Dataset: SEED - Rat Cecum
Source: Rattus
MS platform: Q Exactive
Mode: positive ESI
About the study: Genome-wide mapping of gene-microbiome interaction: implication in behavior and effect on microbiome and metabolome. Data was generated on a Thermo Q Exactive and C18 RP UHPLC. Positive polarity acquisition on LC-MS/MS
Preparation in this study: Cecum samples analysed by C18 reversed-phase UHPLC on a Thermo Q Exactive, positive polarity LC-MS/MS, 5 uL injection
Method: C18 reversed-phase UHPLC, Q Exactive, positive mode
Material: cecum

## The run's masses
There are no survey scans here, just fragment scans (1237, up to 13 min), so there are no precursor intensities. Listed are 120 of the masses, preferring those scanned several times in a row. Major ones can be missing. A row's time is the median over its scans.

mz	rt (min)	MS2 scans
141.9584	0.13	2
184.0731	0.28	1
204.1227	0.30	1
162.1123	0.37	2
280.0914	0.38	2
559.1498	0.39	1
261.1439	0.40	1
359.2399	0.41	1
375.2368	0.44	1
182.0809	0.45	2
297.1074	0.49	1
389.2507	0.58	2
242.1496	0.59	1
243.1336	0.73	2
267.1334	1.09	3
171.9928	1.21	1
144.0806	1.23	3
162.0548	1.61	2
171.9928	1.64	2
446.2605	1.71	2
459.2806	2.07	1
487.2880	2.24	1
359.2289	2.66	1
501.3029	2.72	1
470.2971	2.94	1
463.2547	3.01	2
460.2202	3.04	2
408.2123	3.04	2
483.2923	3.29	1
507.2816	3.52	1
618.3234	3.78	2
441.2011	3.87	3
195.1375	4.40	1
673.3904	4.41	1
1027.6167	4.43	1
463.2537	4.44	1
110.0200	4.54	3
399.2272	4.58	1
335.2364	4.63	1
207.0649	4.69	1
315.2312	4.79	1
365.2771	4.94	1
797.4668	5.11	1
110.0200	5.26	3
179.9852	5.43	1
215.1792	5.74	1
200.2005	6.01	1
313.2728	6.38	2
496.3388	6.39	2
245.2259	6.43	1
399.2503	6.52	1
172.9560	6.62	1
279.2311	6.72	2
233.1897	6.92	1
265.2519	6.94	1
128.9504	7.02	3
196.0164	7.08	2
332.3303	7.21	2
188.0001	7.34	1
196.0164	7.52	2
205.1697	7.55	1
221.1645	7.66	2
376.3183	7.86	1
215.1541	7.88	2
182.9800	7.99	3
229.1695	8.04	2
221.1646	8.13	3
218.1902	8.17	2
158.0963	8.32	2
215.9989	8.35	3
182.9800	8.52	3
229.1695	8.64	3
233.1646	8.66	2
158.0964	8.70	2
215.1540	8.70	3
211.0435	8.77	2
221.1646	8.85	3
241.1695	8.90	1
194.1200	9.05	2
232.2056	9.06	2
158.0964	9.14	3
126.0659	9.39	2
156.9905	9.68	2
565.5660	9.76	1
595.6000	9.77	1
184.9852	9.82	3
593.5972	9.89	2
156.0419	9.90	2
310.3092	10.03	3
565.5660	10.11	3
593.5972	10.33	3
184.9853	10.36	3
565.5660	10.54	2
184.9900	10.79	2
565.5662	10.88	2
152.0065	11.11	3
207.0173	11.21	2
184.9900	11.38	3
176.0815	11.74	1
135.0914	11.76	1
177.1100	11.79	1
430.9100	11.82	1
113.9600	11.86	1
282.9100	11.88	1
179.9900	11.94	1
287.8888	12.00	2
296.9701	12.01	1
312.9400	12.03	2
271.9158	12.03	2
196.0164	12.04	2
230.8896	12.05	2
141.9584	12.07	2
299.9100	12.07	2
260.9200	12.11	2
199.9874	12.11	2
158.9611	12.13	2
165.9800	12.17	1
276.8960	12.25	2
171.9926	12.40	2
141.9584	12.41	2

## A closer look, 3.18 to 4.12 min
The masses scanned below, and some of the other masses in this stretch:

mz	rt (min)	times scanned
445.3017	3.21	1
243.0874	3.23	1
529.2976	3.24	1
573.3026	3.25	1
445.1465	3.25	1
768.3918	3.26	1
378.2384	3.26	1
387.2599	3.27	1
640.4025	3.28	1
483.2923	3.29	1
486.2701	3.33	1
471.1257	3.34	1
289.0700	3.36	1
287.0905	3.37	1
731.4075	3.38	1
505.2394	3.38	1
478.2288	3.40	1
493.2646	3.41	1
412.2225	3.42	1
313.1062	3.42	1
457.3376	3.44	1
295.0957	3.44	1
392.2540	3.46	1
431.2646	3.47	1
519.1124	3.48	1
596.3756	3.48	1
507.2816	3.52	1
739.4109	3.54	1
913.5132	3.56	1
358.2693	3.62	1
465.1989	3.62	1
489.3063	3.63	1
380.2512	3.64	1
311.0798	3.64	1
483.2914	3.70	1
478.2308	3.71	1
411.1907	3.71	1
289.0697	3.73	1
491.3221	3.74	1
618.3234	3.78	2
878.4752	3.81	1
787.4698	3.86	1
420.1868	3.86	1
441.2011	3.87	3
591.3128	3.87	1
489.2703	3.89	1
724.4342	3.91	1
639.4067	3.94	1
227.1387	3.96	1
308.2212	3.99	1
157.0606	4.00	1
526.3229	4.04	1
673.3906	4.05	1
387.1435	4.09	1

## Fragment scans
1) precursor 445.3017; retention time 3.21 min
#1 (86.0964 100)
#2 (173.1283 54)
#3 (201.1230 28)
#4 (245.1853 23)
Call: Likely formula C21H40N4O6 ([M+H]+, ion C21H41N4O6+). (p = 0.99).
Peak assignments: m/z 86.0964 C5H12N+; m/z 173.1283 C8H17N2O2+; m/z 201.1230 C9H17N2O3+; m/z 245.1853 C12H25N2O3+

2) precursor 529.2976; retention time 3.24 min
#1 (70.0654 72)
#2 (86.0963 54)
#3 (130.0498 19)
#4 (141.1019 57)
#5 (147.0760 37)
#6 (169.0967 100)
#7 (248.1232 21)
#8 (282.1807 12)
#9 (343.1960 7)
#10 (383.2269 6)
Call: Ion formula probably C23H41N6O8+. (p = 0.56).
Peak assignments: m/z 70.0654 C4H8N+; m/z 86.0963 C5H12N+; m/z 130.0498 C5H8NO3+; m/z 141.1019 C7H13N2O+; m/z 147.0760 C5H11N2O3+; m/z 169.0967 C8H13N2O2+; m/z 248.1232 C9H18N3O5+; m/z 282.1807 C14H24N3O3+; m/z 343.1960 C15H27N4O5+; m/z 383.2269 C18H31N4O5+

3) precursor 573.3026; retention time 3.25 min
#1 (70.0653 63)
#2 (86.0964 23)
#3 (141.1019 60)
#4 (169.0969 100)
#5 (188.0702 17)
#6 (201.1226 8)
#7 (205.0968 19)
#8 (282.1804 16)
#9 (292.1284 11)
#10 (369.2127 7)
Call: Likely formula C28H40N6O7 ([M+H]+, ion C28H41N6O7+). (p = 0.99). Likely class: Polypeptides.
Peak assignments: m/z 70.0653 C4H8N+; m/z 86.0964 C5H12N+; m/z 141.1019 C7H13N2O+; m/z 169.0969 C8H13N2O2+; m/z 188.0702 C11H10NO2+; m/z 201.1226 C9H17N2O3+; m/z 205.0968 C11H13N2O2+; m/z 282.1804 C14H24N3O3+; m/z 292.1284 C14H18N3O4+; m/z 369.2127 C17H29N4O5+
Ranked candidates for C28H40N6O7 [M+H]+: CC(C)CC(NC(=O)C(C)NC(=O)C1CCCN1)C(=O)NC(CO)C(=O)NC(Cc1c[nH]c2ccccc12)C(=O)O (in silico) (14%); none of these (86%)

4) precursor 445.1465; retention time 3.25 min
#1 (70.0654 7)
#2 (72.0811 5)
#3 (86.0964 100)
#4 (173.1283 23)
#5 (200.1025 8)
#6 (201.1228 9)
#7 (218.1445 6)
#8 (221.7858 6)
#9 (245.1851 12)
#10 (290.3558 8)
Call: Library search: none. No formula scored well. Fragments with one fitting formula: 173.1283 C8H17N2O2+, 86.0964 C5H12N+, 72.0811 C4H10N+, 70.0654 C4H8N+. Commonly read as 86.0964 (leucine or isoleucine immonium), though other structures fit.

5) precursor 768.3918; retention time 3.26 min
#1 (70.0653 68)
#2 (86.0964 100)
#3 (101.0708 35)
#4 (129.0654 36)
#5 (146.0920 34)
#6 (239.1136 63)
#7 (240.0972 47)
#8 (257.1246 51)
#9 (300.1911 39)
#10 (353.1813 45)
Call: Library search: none. No formula scored well. Fragments with one fitting formula: 146.0920 C5H12N3O2+, 129.0654 C5H9N2O2+, 101.0708 C4H9N2O+, 86.0964 C5H12N+, 70.0653 C4H8N+. Commonly read as 86.0964 (leucine or isoleucine immonium), 70.0653 (proline immonium), though other structures fit.

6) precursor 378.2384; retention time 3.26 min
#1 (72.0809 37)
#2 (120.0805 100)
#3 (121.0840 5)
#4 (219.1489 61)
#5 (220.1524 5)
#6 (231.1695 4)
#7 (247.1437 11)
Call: [M+H]+ of C20H31N3O4; a weak lead is Phe-Leu-Val, CC(C)CC(NC(=O)C(N)Cc1ccccc1)C(=O)NC(C(=O)O)C(C)C or something close to it. (p = 0.52).
Peak assignments: m/z 72.0809 C4H10N+; m/z 120.0805 C8H10N+; m/z 219.1489 C13H19N2O+; m/z 231.1695 C11H23N2O3+; m/z 247.1437 C14H19N2O2+

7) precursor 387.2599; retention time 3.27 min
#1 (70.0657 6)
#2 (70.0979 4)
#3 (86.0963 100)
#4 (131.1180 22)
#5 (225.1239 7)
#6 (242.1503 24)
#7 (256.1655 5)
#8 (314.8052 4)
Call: Likely formula C18H34N4O5 ([M+H]+, ion C18H35N4O5+). (p = 0.96).
Peak assignments: m/z 70.0657 C4H8N+; m/z 86.0963 C5H12N+; m/z 131.1180 C6H15N2O+; m/z 225.1239 C11H17N2O3+; m/z 242.1503 C11H20N3O3+; m/z 256.1655 C12H22N3O3+

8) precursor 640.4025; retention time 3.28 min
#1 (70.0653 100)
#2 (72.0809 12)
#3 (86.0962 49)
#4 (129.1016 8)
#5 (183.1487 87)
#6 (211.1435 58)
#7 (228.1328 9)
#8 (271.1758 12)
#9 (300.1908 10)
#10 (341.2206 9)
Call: Likely formula C30H53N7O8 ([M+H]+, ion C30H54N7O8+). (p = 0.90).
Peak assignments: m/z 70.0653 C4H8N+; m/z 72.0809 C4H10N+; m/z 86.0962 C5H12N+; m/z 129.1016 C6H13N2O+; m/z 183.1487 C10H19N2O+; m/z 211.1435 C11H19N2O2+; m/z 271.1758 C12H23N4O3+; m/z 300.1908 C14H26N3O4+

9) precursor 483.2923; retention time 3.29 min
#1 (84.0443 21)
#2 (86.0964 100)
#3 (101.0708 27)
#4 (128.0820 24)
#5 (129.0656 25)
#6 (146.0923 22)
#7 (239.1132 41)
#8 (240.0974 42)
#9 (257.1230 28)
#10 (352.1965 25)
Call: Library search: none. Formula candidates: C22H39N6O6+, score 0.24. Fragments with one fitting formula: 146.0923 C5H12N3O2+, 129.0656 C5H9N2O2+, 101.0708 C4H9N2O+, 86.0964 C5H12N+, 84.0443 C4H6NO+. Commonly read as 86.0964 (leucine or isoleucine immonium), 84.0443 (glutamate or glutamine fragment), though other structures fit.

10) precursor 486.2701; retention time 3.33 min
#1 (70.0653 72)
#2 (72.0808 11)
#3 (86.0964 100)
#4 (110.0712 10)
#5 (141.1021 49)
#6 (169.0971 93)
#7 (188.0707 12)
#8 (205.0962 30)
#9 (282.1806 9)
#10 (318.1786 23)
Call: Likely formula C25H35N5O5 ([M+H]+, ion C25H36N5O5+). (p = 0.97). Likely class: Polypeptides.
Peak assignments: m/z 70.0653 C4H8N+; m/z 72.0808 C4H10N+; m/z 86.0964 C5H12N+; m/z 110.0712 C5H8N3+; m/z 141.1021 C7H13N2O+; m/z 169.0971 C8H13N2O2+; m/z 188.0707 C11H10NO2+; m/z 205.0962 C11H13N2O2+; m/z 282.1806 C14H24N3O3+

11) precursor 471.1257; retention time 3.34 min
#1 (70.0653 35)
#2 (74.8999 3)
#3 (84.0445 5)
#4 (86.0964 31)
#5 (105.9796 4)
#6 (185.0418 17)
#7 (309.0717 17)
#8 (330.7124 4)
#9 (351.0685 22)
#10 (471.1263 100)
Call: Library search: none. No formula scored well. Fragments with one fitting formula: 86.0964 C5H12N+, 84.0445 C4H6NO+, 70.0653 C4H8N+. Commonly read as 86.0964 (leucine or isoleucine immonium), 70.0653 (proline immonium), though other structures fit.

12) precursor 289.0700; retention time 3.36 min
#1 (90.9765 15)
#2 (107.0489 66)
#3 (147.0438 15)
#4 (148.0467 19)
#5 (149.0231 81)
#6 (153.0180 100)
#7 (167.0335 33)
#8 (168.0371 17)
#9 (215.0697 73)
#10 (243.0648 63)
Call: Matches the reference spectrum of Dihydrokaempferol. Formula C15H12O6, ion [M+H]+, structure O=C1c2c(O)cc(O)cc2OC(c2ccc(O)cc2)C1O. Belongs to Phenylpropanoids and polyketides / Flavonoids.
Peak assignments: m/z 107.0489 C7H7O+; m/z 147.0438 C9H7O2+; m/z 149.0231 C8H5O3+; m/z 153.0180 C7H5O4+; m/z 167.0335 C8H7O4+; m/z 215.0697 C13H11O3+ (C2H2O3 lost); m/z 243.0648 C14H11O4+ (CH2O2 lost)

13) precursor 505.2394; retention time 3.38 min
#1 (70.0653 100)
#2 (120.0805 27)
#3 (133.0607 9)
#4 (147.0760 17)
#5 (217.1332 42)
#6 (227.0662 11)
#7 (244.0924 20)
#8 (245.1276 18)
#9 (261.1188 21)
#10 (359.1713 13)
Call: Likely formula C23H32N6O7 ([M+H]+, ion C23H33N6O7+). (p = 0.98). Likely class: Polypeptides.
Peak assignments: m/z 70.0653 C4H8N+; m/z 120.0805 C8H10N+; m/z 133.0607 C4H9N2O3+; m/z 147.0760 C5H11N2O3+; m/z 217.1332 C13H17N2O+; m/z 227.0662 C9H11N2O5+; m/z 244.0924 C9H14N3O5+; m/z 245.1276 C14H17N2O2+; m/z 261.1188 C9H17N4O5+; m/z 359.1713 C18H23N4O4+
Ranked candidates for C23H32N6O7 [M+H]+: NC(=O)CCC(NC(=O)C(CC(N)=O)NC(=O)C(Cc1ccccc1)NC(=O)C1CCCN1)C(=O)O (in silico) (22%); none of these (78%)

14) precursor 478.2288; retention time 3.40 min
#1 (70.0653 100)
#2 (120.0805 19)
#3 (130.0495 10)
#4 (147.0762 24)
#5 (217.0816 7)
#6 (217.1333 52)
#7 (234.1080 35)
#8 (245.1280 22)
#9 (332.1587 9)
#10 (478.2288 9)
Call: Likely formula C22H31N5O7 ([M+H]+, ion C22H32N5O7+). (p = 0.99). Likely class: Polypeptides.
Peak assignments: m/z 70.0653 C4H8N+; m/z 120.0805 C8H10N+; m/z 130.0495 C5H8NO3+; m/z 147.0762 C5H11N2O3+; m/z 217.0816 C8H13N2O5+; m/z 217.1333 C13H17N2O+; m/z 234.1080 C8H16N3O5+; m/z 245.1280 C14H17N2O2+; m/z 332.1587 C17H22N3O4+; m/z 478.2288 C22H32N5O7+ precursor
Ranked candidates for C22H31N5O7 [M+H]+: NC(=O)CCC(NC(=O)C(CO)NC(=O)C(Cc1ccccc1)NC(=O)C1CCCN1)C(=O)O (in silico) (22%); none of these (78%)

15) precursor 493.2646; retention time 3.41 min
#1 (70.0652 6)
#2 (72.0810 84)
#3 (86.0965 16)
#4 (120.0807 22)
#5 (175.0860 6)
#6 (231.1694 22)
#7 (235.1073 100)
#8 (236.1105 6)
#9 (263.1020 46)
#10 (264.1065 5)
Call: The ion is C24H37N4O7+. (p = 1.00). Likely class: Polypeptides.
Peak assignments: m/z 70.0652 C4H8N+; m/z 72.0810 C4H10N+; m/z 86.0965 C5H12N+; m/z 120.0807 C8H10N+; m/z 175.0860 C10H11N2O+; m/z 231.1694 C11H23N2O3+; m/z 235.1073 C12H15N2O3+; m/z 263.1020 C13H15N2O4+

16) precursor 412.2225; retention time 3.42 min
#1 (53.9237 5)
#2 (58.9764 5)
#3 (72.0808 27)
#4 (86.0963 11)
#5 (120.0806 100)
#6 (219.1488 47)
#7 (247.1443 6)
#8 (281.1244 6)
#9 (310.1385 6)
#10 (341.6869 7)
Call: Likely formula C23H29N3O4 ([M+H]+, ion C23H30N3O4+). (p = 0.98).
Peak assignments: m/z 72.0808 C4H10N+; m/z 86.0963 C5H12N+; m/z 120.0806 C8H10N+; m/z 219.1488 C13H19N2O+; m/z 247.1443 C14H19N2O2+

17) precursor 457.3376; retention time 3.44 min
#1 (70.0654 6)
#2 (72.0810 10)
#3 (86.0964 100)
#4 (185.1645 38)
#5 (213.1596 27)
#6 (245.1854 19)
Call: The ion is C23H45N4O5+. (p = 1.00).
Peak assignments: m/z 70.0654 C4H8N+; m/z 72.0810 C4H10N+; m/z 86.0964 C5H12N+; m/z 185.1645 C10H21N2O+; m/z 213.1596 C11H21N2O2+; m/z 245.1854 C12H25N2O3+

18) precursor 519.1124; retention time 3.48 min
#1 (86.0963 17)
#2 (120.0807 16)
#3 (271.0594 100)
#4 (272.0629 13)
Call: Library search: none. No formula scored well. Fragments with one fitting formula: 120.0807 C8H10N+, 86.0963 C5H12N+. Commonly read as 120.0807 (phenylalanine immonium), 86.0963 (leucine or isoleucine immonium), though other structures fit.

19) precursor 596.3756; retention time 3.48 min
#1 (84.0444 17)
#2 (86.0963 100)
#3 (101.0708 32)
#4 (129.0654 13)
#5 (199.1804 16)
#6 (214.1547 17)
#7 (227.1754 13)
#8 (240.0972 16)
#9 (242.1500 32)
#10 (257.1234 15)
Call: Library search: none. No formula scored well. Fragments with one fitting formula: 129.0654 C5H9N2O2+, 101.0708 C4H9N2O+, 86.0963 C5H12N+, 84.0444 C4H6NO+. Commonly read as 86.0963 (leucine or isoleucine immonium), 84.0444 (glutamate or glutamine fragment), though other structures fit.

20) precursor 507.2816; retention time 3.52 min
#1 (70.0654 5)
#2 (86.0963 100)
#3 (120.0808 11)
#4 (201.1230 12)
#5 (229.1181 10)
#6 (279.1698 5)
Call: Likely formula C25H38N4O7 ([M+H]+, ion C25H39N4O7+). (p = 0.99). Likely class: Polypeptides.
Peak assignments: m/z 70.0654 C4H8N+; m/z 86.0963 C5H12N+; m/z 120.0808 C8H10N+; m/z 201.1230 C9H17N2O3+; m/z 229.1181 C10H17N2O4+; m/z 279.1698 C15H23N2O3+

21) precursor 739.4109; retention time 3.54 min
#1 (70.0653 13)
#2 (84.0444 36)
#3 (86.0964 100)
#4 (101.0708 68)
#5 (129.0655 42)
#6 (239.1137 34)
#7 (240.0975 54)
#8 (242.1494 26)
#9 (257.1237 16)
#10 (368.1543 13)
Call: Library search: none. No formula scored well. Fragments with one fitting formula: 129.0655 C5H9N2O2+, 101.0708 C4H9N2O+, 86.0964 C5H12N+, 84.0444 C4H6NO+, 70.0653 C4H8N+. Commonly read as 86.0964 (leucine or isoleucine immonium), 84.0444 (glutamate or glutamine fragment), though other structures fit.

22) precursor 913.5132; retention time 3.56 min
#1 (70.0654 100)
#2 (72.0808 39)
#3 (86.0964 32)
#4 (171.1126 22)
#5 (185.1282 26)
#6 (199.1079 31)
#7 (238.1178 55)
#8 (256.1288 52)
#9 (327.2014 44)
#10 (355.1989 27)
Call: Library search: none. No formula scored well. Fragments with one fitting formula: 171.1126 C8H15N2O2+, 86.0964 C5H12N+, 72.0808 C4H10N+, 70.0654 C4H8N+. Commonly read as 86.0964 (leucine or isoleucine immonium), 70.0654 (proline immonium), though other structures fit.

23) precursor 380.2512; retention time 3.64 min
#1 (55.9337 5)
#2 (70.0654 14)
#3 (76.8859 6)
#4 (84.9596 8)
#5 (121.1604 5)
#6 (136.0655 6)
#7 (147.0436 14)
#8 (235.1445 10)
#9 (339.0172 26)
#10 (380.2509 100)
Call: The ion is C18H35N3NaO4+. This ion alone may not settle the call.

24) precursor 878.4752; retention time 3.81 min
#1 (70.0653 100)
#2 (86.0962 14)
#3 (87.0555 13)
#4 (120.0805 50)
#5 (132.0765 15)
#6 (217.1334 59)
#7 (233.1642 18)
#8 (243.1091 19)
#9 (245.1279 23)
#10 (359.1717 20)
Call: Likely formula C44H63N9O10 ([M+H]+, ion C44H64N9O10+). (p = 0.92).
Peak assignments: m/z 70.0653 C4H8N+; m/z 86.0962 C5H12N+; m/z 87.0555 C3H7N2O+; m/z 120.0805 C8H10N+; m/z 132.0765 C4H10N3O2+; m/z 217.1334 C13H17N2O+; m/z 233.1642 C14H21N2O+; m/z 245.1279 C14H17N2O2+

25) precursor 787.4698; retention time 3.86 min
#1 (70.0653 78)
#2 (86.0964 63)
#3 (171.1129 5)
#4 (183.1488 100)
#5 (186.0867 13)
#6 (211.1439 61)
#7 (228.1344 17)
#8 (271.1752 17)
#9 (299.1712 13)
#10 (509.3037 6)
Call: Likely formula C39H62N8O9 ([M+H]+, ion C39H63N8O9+). (p = 0.94).
Peak assignments: m/z 70.0653 C4H8N+; m/z 86.0964 C5H12N+; m/z 171.1129 C8H15N2O2+; m/z 183.1488 C10H19N2O+; m/z 186.0867 C7H12N3O3+; m/z 211.1439 C11H19N2O2+; m/z 228.1344 C10H18N3O3+; m/z 271.1752 C12H23N4O3+; m/z 509.3037 C19H41N8O8+

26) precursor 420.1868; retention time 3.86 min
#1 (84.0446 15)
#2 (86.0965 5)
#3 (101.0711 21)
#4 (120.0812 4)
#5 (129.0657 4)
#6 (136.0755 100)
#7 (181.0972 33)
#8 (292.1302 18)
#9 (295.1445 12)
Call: Ion formula probably C19H26N5O6+. (p = 0.60).
Peak assignments: m/z 84.0446 C4H6NO+; m/z 86.0965 C5H12N+; m/z 101.0711 C4H9N2O+; m/z 120.0812 C8H10N+; m/z 129.0657 C5H9N2O2+; m/z 136.0755 C8H10NO+; m/z 181.0972 C9H13N2O2+; m/z 292.1302 C16H20O5+•; m/z 295.1445 C18H19N2O2+

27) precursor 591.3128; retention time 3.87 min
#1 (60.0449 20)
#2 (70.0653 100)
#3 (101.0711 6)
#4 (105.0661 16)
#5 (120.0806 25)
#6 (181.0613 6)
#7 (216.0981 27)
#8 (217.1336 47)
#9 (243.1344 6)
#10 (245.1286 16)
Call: Likely formula C28H42N6O8 ([M+H]+, ion C28H43N6O8+). (p = 0.96). Likely class: Polypeptides.
Peak assignments: m/z 60.0449 C2H6NO+; m/z 70.0653 C4H8N+; m/z 101.0711 C4H9N2O+; m/z 105.0661 C3H9N2O2+; m/z 120.0806 C8H10N+; m/z 181.0613 C8H9N2O3+; m/z 216.0981 C8H14N3O4+; m/z 217.1336 C13H17N2O+; m/z 245.1286 C14H17N2O2+

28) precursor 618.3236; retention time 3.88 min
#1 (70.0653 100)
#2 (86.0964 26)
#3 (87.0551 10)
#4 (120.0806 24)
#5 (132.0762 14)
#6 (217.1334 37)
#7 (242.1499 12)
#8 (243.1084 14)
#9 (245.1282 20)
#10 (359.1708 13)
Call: Likely formula C29H43N7O8 ([M+H]+, ion C29H44N7O8+). (p = 0.92). Likely class: Polypeptides.
Peak assignments: m/z 70.0653 C4H8N+; m/z 86.0964 C5H12N+; m/z 87.0551 C3H7N2O+; m/z 120.0806 C8H10N+; m/z 132.0762 C4H10N3O2+; m/z 217.1334 C13H17N2O+; m/z 242.1499 C11H20N3O3+; m/z 243.1084 C9H15N4O4+; m/z 245.1282 C14H17N2O2+

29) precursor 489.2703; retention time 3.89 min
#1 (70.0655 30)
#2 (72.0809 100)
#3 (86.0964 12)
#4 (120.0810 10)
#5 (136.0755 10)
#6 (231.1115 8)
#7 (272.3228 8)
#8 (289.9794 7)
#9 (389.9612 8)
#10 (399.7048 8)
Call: Ion formula probably C25H37N4O6+. The call may need more than this one scan. (p = 0.65).
Peak assignments: m/z 70.0655 C4H8N+; m/z 72.0809 C4H10N+; m/z 86.0964 C5H12N+; m/z 120.0810 C8H10N+; m/z 136.0755 C8H10NO+; m/z 231.1115 C13H15N2O2+
Ranked candidates for C25H36N4O6 [M+H]+: CC(C)CC(N)C(=O)N1CCCC1C(=O)N1CCCC1C(=O)NC(Cc1ccc(O)cc1)C(=O)O (in silico) (6%); CCC(C)C(N)C(=O)N1CCCC1C(=O)N1CCCC1C(=O)NC(Cc1ccc(O)cc1)C(=O)O (in silico) (5%); none of these (89%)

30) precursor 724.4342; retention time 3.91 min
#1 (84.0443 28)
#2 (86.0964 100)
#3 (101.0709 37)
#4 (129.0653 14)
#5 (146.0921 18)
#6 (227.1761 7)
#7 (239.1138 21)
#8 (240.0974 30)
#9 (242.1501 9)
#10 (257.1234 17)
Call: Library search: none. No formula scored well. Fragments with one fitting formula: 146.0921 C5H12N3O2+, 129.0653 C5H9N2O2+, 101.0709 C4H9N2O+, 86.0964 C5H12N+, 84.0443 C4H6NO+. Commonly read as 86.0964 (leucine or isoleucine immonium), 84.0443 (glutamate or glutamine fragment), though other structures fit.

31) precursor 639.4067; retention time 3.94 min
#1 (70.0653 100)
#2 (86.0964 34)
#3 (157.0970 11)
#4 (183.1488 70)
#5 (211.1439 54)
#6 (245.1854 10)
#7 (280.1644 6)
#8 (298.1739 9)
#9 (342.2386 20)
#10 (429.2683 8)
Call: Likely formula C31H54N6O8 ([M+H]+, ion C31H55N6O8+). (p = 0.98). Likely class: Polypeptides.
Peak assignments: m/z 70.0653 C4H8N+; m/z 86.0964 C5H12N+; m/z 157.0970 C7H13N2O2+; m/z 183.1488 C10H19N2O+; m/z 211.1439 C11H19N2O2+; m/z 245.1854 C12H25N2O3+; m/z 280.1644 C14H22N3O3+; m/z 342.2386 C17H32N3O4+

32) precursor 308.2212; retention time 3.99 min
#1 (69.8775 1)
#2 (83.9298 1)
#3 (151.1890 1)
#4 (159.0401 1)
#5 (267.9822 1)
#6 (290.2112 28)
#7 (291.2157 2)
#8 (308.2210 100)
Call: The ion is C18H30NO3+. (p = 0.98).
Peak assignments: m/z 290.2112 C18H28NO2+ (H2O lost); m/z 308.2210 C18H30NO3+ precursor
Ranked candidates for C18H29NO3 [M+H]+: O=C(O)CC1(CN2CC3(CCCCC3)CC2=O)CCCCC1 (16%); none of these (84%)

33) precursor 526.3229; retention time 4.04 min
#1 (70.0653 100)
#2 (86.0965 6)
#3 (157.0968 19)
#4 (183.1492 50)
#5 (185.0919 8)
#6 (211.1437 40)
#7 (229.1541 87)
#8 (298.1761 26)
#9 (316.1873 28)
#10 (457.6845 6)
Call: Likely formula C25H43N5O7 ([M+H]+, ion C25H44N5O7+). (p = 0.98). Likely class: Polypeptides.
Peak assignments: m/z 70.0653 C4H8N+; m/z 86.0965 C5H12N+; m/z 157.0968 C7H13N2O2+; m/z 183.1492 C10H19N2O+; m/z 185.0919 C8H13N2O3+; m/z 211.1437 C11H19N2O2+; m/z 229.1541 C11H21N2O3+; m/z 298.1761 C14H24N3O4+

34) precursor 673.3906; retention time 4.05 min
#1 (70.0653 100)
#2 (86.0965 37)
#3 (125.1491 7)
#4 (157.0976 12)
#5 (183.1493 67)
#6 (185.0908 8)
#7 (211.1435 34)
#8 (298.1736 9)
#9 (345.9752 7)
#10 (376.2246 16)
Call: Likely formula C34H52N6O8 ([M+H]+, ion C34H53N6O8+). (p = 0.97).
Peak assignments: m/z 70.0653 C4H8N+; m/z 86.0965 C5H12N+; m/z 157.0976 C7H13N2O2+; m/z 183.1493 C10H19N2O+; m/z 211.1435 C11H19N2O2+

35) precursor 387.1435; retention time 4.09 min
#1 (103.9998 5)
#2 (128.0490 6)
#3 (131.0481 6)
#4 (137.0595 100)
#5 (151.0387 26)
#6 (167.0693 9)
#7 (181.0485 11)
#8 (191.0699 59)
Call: The ion is C21H23O7+. (p = 1.00).
Peak assignments: m/z 131.0481 C9H7O+; m/z 137.0595 C8H9O2+; m/z 151.0387 C8H7O3+; m/z 167.0693 C9H11O3+; m/z 181.0485 C9H9O4+; m/z 191.0699 C11H11O3+

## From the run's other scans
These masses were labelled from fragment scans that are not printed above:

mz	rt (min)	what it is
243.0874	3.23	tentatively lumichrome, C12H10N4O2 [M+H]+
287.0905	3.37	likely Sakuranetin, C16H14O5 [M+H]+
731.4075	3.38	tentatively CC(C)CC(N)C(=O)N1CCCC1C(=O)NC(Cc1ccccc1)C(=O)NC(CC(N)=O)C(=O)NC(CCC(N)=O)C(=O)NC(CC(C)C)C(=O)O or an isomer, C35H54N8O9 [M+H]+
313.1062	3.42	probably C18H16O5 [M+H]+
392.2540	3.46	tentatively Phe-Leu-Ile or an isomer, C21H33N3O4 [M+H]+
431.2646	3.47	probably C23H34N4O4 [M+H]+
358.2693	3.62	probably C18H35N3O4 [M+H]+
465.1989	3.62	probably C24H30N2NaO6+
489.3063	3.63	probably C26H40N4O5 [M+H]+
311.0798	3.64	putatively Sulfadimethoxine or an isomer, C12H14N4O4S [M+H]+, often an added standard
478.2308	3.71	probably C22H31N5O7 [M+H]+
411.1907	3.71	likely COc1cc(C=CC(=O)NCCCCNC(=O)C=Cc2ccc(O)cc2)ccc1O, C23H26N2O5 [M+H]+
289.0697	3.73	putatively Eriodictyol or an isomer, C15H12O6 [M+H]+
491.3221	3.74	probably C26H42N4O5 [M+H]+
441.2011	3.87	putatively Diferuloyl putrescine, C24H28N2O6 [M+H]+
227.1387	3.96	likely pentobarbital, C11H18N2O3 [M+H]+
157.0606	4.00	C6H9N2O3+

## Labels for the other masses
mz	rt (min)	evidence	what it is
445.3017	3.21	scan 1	probably C21H40N4O6 [M+H]+
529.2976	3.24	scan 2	tentatively C23H41N6O8+
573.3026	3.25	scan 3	probably C28H40N6O7 [M+H]+
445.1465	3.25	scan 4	no label
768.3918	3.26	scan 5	no label
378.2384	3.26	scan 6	tentatively Phe-Leu-Val or an isomer, C20H31N3O4 [M+H]+
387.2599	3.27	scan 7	probably C18H34N4O5 [M+H]+
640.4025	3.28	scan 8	probably C30H53N7O8 [M+H]+
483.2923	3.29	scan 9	no label
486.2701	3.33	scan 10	probably C25H35N5O5 [M+H]+
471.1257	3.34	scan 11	no label
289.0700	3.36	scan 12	putatively Dihydrokaempferol, C15H12O6 [M+H]+
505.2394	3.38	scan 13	probably C23H32N6O7 [M+H]+
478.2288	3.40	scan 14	probably C22H31N5O7 [M+H]+
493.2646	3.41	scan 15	C24H37N4O7+
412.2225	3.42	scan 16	probably C23H29N3O4 [M+H]+
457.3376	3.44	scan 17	C23H45N4O5+
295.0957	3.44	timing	probably [M+H-H2O]+ of the molecule that gives 313.1062 (C18H16O5)
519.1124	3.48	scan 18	no label
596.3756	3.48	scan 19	no label
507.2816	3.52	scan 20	probably C25H38N4O7 [M+H]+
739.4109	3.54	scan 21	no label
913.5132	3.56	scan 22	no label
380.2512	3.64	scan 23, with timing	probably [M+Na]+ of the molecule that gives 358.2693 (C18H35N3O4)
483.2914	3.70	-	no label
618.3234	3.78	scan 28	probably C29H43N7O8 [M+H]+
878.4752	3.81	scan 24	probably C44H63N9O10 [M+H]+
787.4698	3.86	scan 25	probably C39H62N8O9 [M+H]+
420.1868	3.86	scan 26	tentatively C19H26N5O6+
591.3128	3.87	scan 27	probably C28H42N6O8 [M+H]+
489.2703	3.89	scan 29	tentatively C25H37N4O6+
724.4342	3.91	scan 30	no label
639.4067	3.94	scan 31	probably C31H54N6O8 [M+H]+
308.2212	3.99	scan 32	C18H30NO3+
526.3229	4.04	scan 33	probably C25H43N5O7 [M+H]+
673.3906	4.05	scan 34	probably C34H52N6O8 [M+H]+
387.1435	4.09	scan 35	C21H23O7+

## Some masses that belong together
- At 3.42 min, 2 masses probably come from one molecule, C18H16O5: 313.1062 [M+H]+ and 295.0957 [M+H-H2O]+.
- At 3.62 min, 2 masses probably come from one molecule, C18H35N3O4: 358.2693 [M+H]+ and 380.2512 [M+Na]+.